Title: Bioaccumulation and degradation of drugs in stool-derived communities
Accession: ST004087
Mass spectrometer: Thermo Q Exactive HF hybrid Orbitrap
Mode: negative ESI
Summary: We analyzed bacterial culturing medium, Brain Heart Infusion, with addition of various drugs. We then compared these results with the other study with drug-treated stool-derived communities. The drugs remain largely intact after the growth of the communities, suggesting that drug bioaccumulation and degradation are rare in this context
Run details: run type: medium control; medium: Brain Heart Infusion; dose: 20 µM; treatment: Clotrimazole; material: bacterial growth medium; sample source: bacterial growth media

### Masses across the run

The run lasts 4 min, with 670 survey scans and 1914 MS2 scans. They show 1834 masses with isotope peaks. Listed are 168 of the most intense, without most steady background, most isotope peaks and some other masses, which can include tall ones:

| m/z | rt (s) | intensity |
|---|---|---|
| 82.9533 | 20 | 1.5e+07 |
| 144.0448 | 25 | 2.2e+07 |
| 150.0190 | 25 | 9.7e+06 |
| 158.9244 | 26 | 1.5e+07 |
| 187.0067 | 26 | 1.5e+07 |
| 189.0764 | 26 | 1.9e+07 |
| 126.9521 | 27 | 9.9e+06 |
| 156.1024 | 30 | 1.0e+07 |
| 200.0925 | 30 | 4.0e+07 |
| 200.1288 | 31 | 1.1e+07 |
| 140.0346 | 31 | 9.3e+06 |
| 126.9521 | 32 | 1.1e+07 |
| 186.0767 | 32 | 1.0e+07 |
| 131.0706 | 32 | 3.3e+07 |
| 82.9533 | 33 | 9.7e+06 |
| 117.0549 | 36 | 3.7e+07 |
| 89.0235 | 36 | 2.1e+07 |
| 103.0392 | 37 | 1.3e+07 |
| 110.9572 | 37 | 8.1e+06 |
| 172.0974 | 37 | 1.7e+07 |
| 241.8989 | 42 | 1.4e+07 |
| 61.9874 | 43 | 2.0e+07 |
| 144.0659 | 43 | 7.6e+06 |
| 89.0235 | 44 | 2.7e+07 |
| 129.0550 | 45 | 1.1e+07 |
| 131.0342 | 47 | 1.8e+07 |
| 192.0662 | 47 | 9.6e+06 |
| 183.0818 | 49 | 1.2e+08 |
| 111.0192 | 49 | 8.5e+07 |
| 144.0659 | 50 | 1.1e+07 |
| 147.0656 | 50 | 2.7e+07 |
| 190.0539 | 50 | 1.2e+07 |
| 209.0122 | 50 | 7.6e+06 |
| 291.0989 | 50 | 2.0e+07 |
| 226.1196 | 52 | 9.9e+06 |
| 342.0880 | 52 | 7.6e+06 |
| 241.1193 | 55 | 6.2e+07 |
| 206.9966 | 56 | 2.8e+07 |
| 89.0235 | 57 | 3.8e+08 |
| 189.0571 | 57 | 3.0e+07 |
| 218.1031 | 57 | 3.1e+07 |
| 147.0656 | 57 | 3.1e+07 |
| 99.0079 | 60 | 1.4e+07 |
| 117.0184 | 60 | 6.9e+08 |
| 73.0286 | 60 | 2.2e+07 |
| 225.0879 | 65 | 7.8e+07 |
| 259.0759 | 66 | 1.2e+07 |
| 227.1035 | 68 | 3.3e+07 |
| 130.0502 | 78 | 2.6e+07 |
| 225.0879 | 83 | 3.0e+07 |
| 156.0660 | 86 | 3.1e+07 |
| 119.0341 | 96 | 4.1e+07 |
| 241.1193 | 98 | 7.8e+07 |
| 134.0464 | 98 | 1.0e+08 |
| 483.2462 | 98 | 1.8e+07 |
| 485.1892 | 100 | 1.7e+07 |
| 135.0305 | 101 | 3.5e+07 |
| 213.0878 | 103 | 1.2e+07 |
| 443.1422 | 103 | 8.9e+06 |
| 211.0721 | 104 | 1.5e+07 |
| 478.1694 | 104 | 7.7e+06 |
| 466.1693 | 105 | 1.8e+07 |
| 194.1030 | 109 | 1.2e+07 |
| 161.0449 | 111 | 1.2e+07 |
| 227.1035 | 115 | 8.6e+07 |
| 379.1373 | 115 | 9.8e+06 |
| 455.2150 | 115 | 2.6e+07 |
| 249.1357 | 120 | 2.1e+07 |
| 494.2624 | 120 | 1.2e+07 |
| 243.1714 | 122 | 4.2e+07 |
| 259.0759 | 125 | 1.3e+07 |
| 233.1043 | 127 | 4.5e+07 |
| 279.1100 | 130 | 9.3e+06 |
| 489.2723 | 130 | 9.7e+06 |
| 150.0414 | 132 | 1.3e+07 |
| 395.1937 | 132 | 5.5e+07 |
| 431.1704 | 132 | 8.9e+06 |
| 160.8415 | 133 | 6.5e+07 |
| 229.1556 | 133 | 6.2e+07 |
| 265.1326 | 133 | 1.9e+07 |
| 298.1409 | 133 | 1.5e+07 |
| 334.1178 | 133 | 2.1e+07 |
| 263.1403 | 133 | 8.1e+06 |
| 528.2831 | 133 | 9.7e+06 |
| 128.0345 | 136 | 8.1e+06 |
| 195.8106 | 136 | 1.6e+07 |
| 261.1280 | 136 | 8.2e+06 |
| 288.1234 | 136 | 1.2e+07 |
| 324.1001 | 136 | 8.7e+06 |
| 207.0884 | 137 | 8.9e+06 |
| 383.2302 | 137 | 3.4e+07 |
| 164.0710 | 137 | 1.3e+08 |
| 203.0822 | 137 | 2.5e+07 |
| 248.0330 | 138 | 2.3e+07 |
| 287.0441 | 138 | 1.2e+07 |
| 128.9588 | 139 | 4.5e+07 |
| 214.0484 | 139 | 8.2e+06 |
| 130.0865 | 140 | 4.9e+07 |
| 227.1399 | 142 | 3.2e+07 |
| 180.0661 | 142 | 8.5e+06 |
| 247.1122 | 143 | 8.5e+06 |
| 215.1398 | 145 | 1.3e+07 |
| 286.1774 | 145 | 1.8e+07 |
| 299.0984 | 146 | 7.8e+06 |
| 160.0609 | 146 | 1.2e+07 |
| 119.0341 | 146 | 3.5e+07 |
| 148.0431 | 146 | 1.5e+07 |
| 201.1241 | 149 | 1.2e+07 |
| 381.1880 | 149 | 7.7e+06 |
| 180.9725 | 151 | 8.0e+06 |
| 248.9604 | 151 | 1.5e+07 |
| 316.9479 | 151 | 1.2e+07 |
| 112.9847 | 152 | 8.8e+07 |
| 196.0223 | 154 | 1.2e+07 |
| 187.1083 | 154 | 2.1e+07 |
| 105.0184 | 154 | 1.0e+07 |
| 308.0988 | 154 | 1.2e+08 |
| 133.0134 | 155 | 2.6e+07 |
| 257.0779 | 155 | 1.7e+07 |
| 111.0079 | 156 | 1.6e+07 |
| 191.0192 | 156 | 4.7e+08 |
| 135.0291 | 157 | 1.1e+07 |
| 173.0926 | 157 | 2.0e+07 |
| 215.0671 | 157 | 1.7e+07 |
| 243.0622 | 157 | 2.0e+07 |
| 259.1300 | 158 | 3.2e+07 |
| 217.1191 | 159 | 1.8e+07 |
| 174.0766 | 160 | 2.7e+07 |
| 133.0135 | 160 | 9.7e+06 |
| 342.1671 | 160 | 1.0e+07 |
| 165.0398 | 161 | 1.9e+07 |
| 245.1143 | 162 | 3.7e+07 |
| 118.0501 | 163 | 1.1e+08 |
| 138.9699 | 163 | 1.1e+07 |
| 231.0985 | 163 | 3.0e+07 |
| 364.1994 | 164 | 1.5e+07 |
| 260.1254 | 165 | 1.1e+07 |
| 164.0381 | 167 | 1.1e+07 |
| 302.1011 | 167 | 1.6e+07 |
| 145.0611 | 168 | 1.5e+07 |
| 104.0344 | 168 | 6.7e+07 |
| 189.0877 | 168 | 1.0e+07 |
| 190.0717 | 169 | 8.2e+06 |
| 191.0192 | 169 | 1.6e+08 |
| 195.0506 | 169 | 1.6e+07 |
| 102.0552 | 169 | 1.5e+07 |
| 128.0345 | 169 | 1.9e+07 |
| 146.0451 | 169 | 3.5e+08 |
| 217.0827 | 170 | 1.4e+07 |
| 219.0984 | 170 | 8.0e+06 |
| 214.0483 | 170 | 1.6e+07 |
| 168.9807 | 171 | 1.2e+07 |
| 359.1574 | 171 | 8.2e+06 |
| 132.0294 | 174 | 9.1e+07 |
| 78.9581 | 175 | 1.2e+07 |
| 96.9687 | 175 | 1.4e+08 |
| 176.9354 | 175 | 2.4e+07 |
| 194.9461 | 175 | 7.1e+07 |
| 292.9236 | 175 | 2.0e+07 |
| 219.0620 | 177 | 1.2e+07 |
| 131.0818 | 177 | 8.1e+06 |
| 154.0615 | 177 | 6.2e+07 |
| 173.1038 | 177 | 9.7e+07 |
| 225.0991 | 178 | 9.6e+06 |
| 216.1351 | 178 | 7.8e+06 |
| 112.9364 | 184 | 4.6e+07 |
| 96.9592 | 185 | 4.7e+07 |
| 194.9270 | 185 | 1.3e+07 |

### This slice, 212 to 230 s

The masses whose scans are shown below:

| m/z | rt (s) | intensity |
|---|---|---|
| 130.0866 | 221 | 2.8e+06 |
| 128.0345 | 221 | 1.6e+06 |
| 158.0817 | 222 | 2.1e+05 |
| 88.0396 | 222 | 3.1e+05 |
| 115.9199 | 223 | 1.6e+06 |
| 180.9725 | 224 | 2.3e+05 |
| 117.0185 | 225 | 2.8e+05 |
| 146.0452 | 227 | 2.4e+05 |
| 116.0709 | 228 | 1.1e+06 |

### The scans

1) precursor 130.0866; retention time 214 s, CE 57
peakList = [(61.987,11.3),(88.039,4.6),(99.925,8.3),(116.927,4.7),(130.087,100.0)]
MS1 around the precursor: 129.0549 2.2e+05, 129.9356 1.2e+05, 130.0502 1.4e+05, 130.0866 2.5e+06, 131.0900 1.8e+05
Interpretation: Composition C6H12NO2-; not identified further. This scan alone may not settle the call.

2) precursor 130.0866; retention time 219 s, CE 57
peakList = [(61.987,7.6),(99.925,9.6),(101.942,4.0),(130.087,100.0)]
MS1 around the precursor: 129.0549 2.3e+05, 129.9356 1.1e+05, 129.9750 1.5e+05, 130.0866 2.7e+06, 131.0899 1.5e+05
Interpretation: Tentative composition C6H12NO2-.

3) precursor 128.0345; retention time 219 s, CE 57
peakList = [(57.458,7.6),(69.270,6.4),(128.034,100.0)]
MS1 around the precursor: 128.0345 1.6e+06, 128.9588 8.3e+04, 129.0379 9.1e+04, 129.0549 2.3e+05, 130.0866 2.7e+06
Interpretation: Composition C5H6NO3-; not identified further. This scan alone may not settle the call.

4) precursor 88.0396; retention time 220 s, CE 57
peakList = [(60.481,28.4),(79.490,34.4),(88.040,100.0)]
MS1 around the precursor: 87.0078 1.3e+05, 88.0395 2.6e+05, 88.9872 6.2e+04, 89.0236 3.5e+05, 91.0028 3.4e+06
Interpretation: Tentative composition C3H6NO2-. Possibly formed in the source.

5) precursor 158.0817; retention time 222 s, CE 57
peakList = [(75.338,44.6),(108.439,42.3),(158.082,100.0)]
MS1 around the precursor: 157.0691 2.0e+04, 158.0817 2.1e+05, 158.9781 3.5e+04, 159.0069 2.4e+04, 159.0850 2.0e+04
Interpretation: Tentative composition C7H12NO3-. This scan alone may not settle the call.

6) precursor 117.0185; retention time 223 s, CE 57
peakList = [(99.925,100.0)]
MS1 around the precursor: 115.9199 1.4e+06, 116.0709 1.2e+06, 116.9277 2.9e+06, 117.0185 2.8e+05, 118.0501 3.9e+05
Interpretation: Composition C4H5O4-; not identified further. The spectrum may be mixed.

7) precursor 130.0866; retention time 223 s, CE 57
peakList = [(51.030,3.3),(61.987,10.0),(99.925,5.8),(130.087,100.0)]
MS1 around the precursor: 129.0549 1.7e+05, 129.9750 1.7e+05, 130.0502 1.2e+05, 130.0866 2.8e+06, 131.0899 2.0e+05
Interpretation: Tentative composition C6H12NO2-.

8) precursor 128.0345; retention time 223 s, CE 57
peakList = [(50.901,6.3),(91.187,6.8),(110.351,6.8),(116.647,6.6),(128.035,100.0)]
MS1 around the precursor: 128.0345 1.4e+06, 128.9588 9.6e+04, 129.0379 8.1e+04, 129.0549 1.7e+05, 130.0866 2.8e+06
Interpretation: Tentative composition C5H6NO3-. This scan alone may not settle the call.

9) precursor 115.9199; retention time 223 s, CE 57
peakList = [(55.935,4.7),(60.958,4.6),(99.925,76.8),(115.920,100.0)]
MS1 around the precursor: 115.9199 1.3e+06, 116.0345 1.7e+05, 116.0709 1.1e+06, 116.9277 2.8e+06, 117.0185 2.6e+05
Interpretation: Reads as inorganic or metal-containing ion. This scan alone may not settle the call. Estimated probability 0.78. The spectrum may be mixed.

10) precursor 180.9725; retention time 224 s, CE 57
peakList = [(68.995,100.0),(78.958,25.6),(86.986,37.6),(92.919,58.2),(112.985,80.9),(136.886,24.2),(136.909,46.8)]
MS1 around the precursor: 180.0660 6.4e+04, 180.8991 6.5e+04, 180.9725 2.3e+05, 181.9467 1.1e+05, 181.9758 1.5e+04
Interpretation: Reads as inorganic or metal-containing ion. Estimated probability 0.80.

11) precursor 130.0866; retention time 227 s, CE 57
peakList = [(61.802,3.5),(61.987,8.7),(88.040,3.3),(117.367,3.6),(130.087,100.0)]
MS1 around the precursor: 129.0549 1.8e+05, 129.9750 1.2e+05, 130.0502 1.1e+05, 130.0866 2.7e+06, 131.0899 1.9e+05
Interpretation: Tentative composition C6H12NO2-. This scan alone may not settle the call.

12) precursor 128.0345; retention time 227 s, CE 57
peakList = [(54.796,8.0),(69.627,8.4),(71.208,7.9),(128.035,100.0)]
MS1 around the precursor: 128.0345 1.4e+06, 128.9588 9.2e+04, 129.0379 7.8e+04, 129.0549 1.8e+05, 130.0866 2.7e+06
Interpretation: Tentative composition C5H6NO3-. This scan alone may not settle the call.

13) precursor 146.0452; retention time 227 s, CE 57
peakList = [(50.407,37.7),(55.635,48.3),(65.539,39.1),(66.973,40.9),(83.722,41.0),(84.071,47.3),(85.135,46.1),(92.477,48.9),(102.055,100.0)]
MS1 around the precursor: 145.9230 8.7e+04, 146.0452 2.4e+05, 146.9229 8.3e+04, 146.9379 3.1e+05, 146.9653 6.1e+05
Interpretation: C5H8NO4-; most likely C5H9NO4 as [M-H]-. No structure assigned. Some main peaks are unassigned, so the spectrum may be mixed.

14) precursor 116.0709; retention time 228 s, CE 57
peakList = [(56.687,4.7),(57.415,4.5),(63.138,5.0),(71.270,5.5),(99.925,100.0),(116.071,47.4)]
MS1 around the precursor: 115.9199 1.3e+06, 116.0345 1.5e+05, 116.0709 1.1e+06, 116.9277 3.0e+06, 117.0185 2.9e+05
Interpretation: Composition C5H10NO2-; not identified further. This scan alone may not settle the call. The spectrum may be mixed.

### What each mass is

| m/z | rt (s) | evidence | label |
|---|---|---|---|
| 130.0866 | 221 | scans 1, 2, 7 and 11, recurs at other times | probably C6H12NO2- (perhaps background, or a peak's tail) |
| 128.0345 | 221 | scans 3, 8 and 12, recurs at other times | probably C5H6NO3- (perhaps background, or a peak's tail) |
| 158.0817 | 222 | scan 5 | tentatively C7H12NO3- |
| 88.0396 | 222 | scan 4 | tentatively C3H6NO2- |
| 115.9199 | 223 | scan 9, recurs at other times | probably an inorganic or metal-containing ion (perhaps background, or a peak's tail) |
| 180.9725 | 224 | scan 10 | probably an inorganic or metal-containing ion |
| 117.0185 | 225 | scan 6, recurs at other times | probably C4H5O4- (the spectrum may be mixed) (perhaps background, or a peak's tail) |
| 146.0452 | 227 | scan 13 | probably C5H9NO4 [M-H]- (the spectrum may be mixed) |
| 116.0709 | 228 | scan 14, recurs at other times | probably C5H10NO2- (the spectrum may be mixed) (perhaps background, or a peak's tail) |